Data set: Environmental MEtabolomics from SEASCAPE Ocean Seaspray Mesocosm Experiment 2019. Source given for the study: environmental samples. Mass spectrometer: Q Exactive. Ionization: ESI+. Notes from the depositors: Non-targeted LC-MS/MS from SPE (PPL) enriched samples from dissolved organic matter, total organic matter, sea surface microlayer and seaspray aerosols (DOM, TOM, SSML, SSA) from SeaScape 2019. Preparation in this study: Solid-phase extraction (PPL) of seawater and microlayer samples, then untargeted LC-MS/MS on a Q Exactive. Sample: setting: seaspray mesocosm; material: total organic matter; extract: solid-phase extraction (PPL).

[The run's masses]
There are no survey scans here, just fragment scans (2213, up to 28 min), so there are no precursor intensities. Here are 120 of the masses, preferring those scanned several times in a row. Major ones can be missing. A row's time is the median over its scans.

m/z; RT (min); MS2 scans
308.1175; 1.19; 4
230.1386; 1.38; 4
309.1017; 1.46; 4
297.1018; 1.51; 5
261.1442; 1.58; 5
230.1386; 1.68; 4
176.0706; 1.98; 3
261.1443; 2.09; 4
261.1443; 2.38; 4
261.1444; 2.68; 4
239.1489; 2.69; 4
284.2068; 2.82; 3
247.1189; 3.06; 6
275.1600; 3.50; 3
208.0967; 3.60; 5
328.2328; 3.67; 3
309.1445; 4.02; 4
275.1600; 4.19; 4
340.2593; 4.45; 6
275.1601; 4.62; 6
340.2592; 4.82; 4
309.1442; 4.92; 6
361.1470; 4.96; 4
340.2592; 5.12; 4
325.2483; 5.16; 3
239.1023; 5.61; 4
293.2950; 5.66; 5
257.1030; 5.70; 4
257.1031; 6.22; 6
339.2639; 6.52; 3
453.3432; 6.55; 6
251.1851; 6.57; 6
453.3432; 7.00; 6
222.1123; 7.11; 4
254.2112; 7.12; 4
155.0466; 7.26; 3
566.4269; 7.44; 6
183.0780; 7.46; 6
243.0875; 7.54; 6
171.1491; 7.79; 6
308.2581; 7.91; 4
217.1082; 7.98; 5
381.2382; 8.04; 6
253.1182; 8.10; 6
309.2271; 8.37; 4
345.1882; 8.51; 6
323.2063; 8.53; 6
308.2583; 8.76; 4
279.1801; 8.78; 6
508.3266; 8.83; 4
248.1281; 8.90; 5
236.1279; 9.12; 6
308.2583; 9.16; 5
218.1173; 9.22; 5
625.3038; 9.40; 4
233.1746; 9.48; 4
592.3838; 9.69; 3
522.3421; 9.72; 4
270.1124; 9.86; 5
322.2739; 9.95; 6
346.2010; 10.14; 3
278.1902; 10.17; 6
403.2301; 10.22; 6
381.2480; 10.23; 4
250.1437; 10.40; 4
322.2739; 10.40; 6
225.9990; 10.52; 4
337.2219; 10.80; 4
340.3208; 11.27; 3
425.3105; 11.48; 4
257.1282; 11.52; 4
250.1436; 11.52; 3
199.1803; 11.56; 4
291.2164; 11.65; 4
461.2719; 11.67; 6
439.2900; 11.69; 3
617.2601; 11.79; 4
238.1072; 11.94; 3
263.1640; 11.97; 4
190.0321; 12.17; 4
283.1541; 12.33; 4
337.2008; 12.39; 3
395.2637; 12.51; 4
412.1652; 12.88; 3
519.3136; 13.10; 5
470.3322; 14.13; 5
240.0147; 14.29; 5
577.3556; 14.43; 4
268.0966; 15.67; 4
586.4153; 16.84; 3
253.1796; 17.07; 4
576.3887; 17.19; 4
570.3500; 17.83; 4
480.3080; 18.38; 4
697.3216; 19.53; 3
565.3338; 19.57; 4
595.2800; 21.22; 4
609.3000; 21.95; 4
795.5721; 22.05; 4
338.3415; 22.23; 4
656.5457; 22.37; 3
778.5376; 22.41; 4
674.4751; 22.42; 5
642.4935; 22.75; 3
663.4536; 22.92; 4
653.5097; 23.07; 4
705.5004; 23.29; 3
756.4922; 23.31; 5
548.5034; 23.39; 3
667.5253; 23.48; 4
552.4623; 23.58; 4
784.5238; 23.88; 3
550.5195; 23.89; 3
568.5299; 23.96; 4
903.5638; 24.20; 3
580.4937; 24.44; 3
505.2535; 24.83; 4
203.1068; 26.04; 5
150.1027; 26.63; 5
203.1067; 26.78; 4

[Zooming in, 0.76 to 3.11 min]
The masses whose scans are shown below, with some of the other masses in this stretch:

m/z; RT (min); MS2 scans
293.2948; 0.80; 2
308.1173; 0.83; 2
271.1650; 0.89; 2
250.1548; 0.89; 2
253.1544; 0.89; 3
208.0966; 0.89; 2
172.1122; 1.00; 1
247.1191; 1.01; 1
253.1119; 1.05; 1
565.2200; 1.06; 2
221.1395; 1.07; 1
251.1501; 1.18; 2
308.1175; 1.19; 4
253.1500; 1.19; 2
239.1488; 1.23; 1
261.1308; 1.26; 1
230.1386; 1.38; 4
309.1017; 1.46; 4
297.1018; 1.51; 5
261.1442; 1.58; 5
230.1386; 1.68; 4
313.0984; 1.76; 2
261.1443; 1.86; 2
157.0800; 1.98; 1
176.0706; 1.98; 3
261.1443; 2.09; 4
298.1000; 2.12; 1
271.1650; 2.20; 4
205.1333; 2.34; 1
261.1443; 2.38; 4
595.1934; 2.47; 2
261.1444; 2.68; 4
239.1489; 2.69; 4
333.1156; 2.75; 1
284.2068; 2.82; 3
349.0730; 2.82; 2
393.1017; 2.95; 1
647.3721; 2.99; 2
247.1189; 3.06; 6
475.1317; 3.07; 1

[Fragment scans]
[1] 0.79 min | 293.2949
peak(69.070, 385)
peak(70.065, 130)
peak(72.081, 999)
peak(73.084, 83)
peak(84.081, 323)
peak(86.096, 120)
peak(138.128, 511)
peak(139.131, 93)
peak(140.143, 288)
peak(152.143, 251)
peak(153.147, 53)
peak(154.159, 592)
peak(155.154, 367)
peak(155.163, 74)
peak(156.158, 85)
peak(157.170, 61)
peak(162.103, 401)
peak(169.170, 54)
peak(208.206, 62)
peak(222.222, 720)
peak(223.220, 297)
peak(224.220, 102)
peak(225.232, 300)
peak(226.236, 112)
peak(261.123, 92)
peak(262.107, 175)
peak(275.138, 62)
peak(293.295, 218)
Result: Composition C19H37N2+; not identified further.
Peak assignments: 69.070 C5H9+; 70.065 C4H8N+; 72.081 C4H10N+; 84.081 C5H10N+; 86.096 C5H12N+; 138.128 C9H16N+; 140.143 C9H18N+; 152.143 C10H18N+; 154.159 C10H20N+; 155.154 C9H19N2+; 157.170 C9H21N2+; 169.170 C10H21N2+; 208.206 C14H26N+; 222.222 C15H28N+; 225.232 C14H29N2+; 293.295 C19H37N2+ (precursor)

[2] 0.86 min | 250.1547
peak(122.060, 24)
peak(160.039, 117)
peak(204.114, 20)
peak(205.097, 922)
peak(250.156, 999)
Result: Tentative composition C13H20N3O2+.
Peak assignments: 205.097 C11H13N2O2+; 250.156 C13H20N3O2+ (precursor)

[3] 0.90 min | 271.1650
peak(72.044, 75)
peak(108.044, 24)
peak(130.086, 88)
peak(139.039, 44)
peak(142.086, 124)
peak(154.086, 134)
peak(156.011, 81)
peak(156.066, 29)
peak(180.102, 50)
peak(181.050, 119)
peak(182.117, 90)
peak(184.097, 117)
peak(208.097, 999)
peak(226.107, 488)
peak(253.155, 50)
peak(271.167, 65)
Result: Ion C13H23N2O4+, likely [M+H]+ of C13H22N2O4; structure open.
Peak assignments: 72.044 C3H6NO+; 130.086 C6H12NO2+; 139.039 C7H7O3+; 142.086 C7H12NO2+; 154.086 C8H12NO2+; 180.102 C10H14NO2+; 182.117 C10H16NO2+; 184.097 C9H14NO3+; 208.097 C11H14NO3+; 226.107 C11H16NO4+; 253.155 C13H21N2O3+; 271.167 C13H23N2O4+ (precursor)

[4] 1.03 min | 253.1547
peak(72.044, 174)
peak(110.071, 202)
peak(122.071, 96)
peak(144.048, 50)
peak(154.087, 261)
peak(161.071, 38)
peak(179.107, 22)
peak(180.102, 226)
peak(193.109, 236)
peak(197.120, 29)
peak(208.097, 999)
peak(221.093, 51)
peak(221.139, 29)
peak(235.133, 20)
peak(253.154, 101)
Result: Ion C13H21N2O3+, likely [M+H]+ of C13H20N2O3; structure open.
Peak assignments: 72.044 C3H6NO+; 154.087 C8H12NO2+; 180.102 C10H14NO2+; 193.109 C11H15NO2+•; 208.097 C11H14NO3+; 253.154 C13H21N2O3+ (precursor)
Possible structures for C13H20N2O3 [M+H]+ (probability): COc1ccc(OC(=O)N(C)C)c(CN(C)C)c1: 6%; COc1ccc(CN(C)C)c(OC(=O)N(C)C)c1: 4%; none of these: 90%

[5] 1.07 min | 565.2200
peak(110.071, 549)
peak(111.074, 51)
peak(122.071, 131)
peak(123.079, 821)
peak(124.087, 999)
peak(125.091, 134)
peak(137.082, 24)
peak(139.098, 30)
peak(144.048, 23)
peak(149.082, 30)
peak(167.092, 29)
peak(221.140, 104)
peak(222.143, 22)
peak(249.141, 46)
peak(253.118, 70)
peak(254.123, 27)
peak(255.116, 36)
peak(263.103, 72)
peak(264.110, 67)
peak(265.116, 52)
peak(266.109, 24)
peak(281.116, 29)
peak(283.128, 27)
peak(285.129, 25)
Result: Fragments with one fitting formula: 124.087 C6H10N3+, 122.071 C6H8N3+, 110.071 C5H8N3+. Commonly read as 110.071 (histidine immonium), though other structures fit.

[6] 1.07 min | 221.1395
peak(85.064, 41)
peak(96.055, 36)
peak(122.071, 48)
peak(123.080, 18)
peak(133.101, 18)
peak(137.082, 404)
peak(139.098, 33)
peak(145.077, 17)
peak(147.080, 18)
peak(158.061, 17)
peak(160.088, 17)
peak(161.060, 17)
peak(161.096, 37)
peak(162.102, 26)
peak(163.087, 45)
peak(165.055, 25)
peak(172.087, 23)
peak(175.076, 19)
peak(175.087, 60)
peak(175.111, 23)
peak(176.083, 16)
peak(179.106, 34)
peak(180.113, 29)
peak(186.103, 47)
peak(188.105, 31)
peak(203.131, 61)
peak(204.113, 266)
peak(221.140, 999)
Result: Tentative composition C11H17N4O+.
Peak assignments: 85.064 C5H9O+; 96.055 C4H6N3+; 122.071 C6H8N3+; 123.080 C8H11O+; 137.082 C6H9N4+; 139.098 C6H11N4+; 145.077 C9H9N2+; 160.088 C9H10N3+; 162.102 C9H12N3+; 163.087 C9H11N2O+; 172.087 C10H10N3+; 175.087 C10H11N2O+; 176.083 C9H10N3O+; 180.113 C9H14N3O+; 186.103 C11H12N3+; 204.113 C11H14N3O+; 221.140 C11H17N4O+ (precursor)

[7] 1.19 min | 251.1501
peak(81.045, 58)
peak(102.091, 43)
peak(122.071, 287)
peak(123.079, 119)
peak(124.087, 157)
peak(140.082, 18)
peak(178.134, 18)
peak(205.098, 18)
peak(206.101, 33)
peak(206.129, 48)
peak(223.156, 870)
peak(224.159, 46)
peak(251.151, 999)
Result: Ion C12H19N4O2+, likely [M+H]+ of C12H18N4O2; structure open. Likely class: Diazines.
Peak assignments: 81.045 C4H5N2+; 102.091 C5H12NO+; 122.071 C6H8N3+; 123.079 C6H9N3+•; 124.087 C6H10N3+; 206.129 C11H16N3O+; 223.156 C11H19N4O+; 251.151 C12H19N4O2+ (precursor)
Possible structures for C12H18N4O2 [M+H]+ (probability): CC(=CCCO)N(C=O)Cc1cnc(C)nc1N: 19%; CCC(=O)C(C)N(C=O)Cc1cnc(C)nc1N (in silico): 9%; none of these: 72%

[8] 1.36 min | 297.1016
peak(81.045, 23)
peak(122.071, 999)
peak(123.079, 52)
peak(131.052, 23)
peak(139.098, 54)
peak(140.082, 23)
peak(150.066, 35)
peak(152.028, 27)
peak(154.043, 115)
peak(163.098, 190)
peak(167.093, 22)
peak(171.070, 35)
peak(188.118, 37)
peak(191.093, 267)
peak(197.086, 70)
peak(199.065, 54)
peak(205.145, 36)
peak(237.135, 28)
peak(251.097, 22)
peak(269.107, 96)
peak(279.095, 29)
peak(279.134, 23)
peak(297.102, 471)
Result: Ion C12H17N4O3S+, likely [M+H]+ of C12H16N4O3S; structure open.
Peak assignments: 122.071 C6H8N3+; 139.098 C6H11N4+; 154.043 C6H8N3S+; 163.098 C8H11N4+; 191.093 C9H11N4O+; 197.086 C8H13N4S+; 199.065 C7H11N4OS+; 269.107 C11H17N4O2S+; 297.102 C12H17N4O3S+ (precursor)

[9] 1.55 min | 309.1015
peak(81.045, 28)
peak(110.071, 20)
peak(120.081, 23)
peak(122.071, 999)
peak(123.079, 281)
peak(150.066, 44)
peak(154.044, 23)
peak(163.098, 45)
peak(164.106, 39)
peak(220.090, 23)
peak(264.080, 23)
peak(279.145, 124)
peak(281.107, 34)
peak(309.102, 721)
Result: Tentatively cycotiamine, CC(=C1CCOC(=O)S1)N(C=O)Cc1cnc(C)nc1N (C13H16N4O3S, [M+H]+).
Peak assignments: 122.071 C6H8N3+; 123.079 C6H9N3+•; 150.066 C7H8N3O+; 163.098 C8H11N4+; 309.102 C13H17N4O3S+ (precursor)
Possible structures for C13H16N4O3S [M+H]+ (probability): cycotiamine, CC(=C1CCOC(=O)S1)N(C=O)Cc1cnc(C)nc1N: 53%; none of these: 47%

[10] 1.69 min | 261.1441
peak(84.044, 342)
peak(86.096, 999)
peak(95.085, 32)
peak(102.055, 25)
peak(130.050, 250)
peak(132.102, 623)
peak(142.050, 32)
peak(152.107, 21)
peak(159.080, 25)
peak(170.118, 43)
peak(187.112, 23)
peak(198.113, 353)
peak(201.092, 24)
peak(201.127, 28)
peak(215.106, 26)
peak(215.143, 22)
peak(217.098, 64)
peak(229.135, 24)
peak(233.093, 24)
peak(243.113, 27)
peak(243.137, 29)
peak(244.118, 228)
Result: gamma-Glutamylleucine, C11H20N2O5, [M+H]+, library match (level 2). SMILES CC(C)CC(NC(=O)CCC(N)C(=O)O)C(=O)O No standard was run, so an isomer is possible. Belongs to Organic acids and derivatives / Carboxylic acids and derivatives.
Peak assignments: 84.044 C4H6NO+; 86.096 C5H12N+; 102.055 C4H8NO2+; 130.050 C5H8NO3+; 132.102 C6H14NO2+; 142.050 C6H8NO3+; 152.107 C9H14NO+; 170.118 C9H16NO2+; 198.113 C10H16NO3+; 244.118 C11H18NO5+

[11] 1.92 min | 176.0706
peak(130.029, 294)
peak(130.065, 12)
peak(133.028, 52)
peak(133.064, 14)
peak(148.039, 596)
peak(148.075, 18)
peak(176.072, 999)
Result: Composition C10H10NO2+; not identified further.
Peak assignments: 133.028 C8H5O2+; 148.039 C8H6NO2+; 176.072 C10H10NO2+ (precursor)

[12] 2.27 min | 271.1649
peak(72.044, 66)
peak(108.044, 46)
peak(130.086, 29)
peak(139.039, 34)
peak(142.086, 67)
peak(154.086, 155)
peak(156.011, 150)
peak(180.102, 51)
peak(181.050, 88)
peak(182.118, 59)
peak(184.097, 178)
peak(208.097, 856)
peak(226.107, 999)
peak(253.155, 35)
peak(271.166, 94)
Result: Ion C13H23N2O4+, likely [M+H]+ of C13H22N2O4; structure open.
Peak assignments: 72.044 C3H6NO+; 108.044 C6H6NO+; 142.086 C7H12NO2+; 154.086 C8H12NO2+; 180.102 C10H14NO2+; 182.118 C10H16NO2+; 184.097 C9H14NO3+; 208.097 C11H14NO3+; 226.107 C11H16NO4+; 271.166 C13H23N2O4+ (precursor)

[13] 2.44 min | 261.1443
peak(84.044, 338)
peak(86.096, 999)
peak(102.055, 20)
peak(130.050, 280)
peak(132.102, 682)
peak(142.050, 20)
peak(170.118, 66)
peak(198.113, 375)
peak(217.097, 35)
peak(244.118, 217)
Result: [M+H]+, C11H20N2O5, CC(C)CC(NC(=O)CCC(N)C(=O)O)C(=O)O, gamma-Glutamylleucine [level 2] Regioisomers cannot be ruled out by MS2. Compound class: Organic acids and derivatives > Carboxylic acids and derivatives.
Peak assignments: 84.044 C4H6NO+; 86.096 C5H12N+; 102.055 C4H8NO2+; 130.050 C5H8NO3+; 132.102 C6H14NO2+; 142.050 C6H8NO3+; 170.118 C9H16NO2+; 198.113 C10H16NO3+; 244.118 C11H18NO5+

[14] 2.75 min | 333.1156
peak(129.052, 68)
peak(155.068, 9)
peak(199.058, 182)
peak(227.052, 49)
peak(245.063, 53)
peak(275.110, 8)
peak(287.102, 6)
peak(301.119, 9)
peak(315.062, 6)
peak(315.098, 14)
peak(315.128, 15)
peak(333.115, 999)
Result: Ion C12H22NaO9+, likely [M+Na]+ of C12H22O9; structure open.
Peak assignments: 129.052 C4H10NaO3+; 155.068 C6H12NaO3+; 199.058 C7H12NaO5+; 227.052 C8H12NaO6+; 245.063 C8H14NaO7+; 275.110 C10H20NaO7+; 333.115 C12H22NaO9+ (precursor)
Possible structures for C12H22O9 [M+Na]+ (probability): bis[2-(2-hydroxyethoxy)ethyl] 2-hydroxybutanedioate, O=C(CC(O)C(=O)OCCOCCO)OCCOCCO: 10%; none of these: 90%

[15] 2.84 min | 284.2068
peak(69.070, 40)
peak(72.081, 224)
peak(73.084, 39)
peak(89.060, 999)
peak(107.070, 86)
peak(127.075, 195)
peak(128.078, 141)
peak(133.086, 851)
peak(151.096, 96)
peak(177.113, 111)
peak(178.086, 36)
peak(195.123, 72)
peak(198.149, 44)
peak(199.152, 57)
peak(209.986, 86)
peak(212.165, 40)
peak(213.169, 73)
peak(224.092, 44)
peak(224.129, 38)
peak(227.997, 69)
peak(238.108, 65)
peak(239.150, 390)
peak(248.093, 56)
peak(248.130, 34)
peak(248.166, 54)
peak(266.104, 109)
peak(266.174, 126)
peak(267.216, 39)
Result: Composition C12H30NO6+; not identified further. Likely class: Organooxygen compounds.
Peak assignments: 69.070 C5H9+; 89.060 C4H9O2+; 107.070 C4H11O3+; 127.075 C7H11O2+; 133.086 C6H13O3+; 151.096 C6H15O4+; 195.123 C8H19O5+; 198.149 C11H20NO2+; 239.150 C10H23O6+

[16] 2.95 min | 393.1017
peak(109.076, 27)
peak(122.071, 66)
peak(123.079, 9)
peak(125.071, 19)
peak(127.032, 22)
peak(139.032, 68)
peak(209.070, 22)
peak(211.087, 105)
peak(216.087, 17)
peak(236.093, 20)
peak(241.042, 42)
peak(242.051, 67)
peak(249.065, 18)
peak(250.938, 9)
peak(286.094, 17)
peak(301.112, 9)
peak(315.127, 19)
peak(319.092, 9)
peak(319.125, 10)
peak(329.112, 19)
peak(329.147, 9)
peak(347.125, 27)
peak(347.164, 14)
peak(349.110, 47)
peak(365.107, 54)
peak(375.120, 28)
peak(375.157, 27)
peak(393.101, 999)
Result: Neutral losses: CO to 365.107. Fragments with one fitting formula: 125.071 C6H9N2O+, 122.071 C6H8N3+, 109.076 C6H9N2+. Ranked ion formulas (unconfirmed): C19H19ClFN2O4+ 0.19.

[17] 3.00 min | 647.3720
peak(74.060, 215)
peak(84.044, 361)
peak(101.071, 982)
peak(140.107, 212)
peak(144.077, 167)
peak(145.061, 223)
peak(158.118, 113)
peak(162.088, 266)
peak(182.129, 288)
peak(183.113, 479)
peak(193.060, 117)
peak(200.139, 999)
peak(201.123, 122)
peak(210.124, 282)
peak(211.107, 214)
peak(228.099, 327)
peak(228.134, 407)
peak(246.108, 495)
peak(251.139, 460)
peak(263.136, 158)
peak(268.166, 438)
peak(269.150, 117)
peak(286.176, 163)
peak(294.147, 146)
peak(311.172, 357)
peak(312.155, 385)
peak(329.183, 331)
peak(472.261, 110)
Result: Fragments with one fitting formula: 158.118 C8H16NO2+, 145.061 C5H9N2O3+, 144.077 C5H10N3O2+, 140.107 C8H14NO+, 101.071 C4H9N2O+, 84.044 C4H6NO+, 74.060 C3H8NO+. Commonly read as 84.044 (glutamate or glutamine fragment), though other structures fit.

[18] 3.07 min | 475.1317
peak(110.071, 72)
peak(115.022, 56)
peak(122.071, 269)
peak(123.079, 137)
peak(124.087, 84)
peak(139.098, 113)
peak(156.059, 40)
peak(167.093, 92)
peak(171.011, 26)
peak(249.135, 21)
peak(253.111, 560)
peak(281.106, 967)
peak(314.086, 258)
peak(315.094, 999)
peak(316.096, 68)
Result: Fragments with one fitting formula: 167.093 C7H11N4O+, 139.098 C6H11N4+, 124.087 C6H10N3+, 122.071 C6H8N3+, 110.071 C5H8N3+.

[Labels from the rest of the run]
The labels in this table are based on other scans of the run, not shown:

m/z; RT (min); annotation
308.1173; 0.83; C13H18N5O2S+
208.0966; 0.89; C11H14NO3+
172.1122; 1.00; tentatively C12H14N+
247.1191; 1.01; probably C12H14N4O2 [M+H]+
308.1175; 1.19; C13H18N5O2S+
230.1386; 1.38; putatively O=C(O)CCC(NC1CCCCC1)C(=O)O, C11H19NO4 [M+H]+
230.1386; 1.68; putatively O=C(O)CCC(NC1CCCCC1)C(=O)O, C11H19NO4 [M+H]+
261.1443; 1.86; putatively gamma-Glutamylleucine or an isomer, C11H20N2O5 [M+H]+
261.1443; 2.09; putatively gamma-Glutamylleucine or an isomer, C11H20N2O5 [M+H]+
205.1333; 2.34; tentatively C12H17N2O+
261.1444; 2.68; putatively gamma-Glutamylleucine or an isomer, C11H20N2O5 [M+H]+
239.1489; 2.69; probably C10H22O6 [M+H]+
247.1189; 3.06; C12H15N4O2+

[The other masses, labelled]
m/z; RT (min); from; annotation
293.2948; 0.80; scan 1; C19H37N2+
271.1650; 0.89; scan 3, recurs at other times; probably C13H22N2O4 [M+H]+ (perhaps background, or a peak's tail)
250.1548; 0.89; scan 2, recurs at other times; tentatively C13H20N3O2+ (perhaps background, or a peak's tail)
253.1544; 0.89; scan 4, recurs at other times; probably C13H20N2O3 [M+H]+ (perhaps background, or a peak's tail)
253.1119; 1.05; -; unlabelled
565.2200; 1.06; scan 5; unlabelled
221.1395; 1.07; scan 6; tentatively C11H17N4O+
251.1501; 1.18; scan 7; probably C12H18N4O2 [M+H]+
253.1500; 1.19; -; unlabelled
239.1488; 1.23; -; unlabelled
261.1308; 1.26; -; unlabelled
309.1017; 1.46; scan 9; tentatively cycotiamine, C13H16N4O3S [M+H]+
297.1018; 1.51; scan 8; probably C12H16N4O3S [M+H]+
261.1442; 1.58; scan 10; putatively gamma-Glutamylleucine or an isomer, C11H20N2O5 [M+H]+
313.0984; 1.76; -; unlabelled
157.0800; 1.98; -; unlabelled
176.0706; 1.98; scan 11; C10H10NO2+
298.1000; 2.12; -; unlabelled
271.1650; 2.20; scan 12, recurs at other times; probably C13H22N2O4 [M+H]+ (perhaps background, or a peak's tail)
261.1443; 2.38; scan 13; putatively gamma-Glutamylleucine or an isomer, C11H20N2O5 [M+H]+
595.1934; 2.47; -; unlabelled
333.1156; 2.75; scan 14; probably C12H22O9 [M+Na]+
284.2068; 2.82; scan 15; C12H30NO6+
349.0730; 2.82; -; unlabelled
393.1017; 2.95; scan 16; unlabelled
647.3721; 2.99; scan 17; unlabelled
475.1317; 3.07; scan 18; unlabelled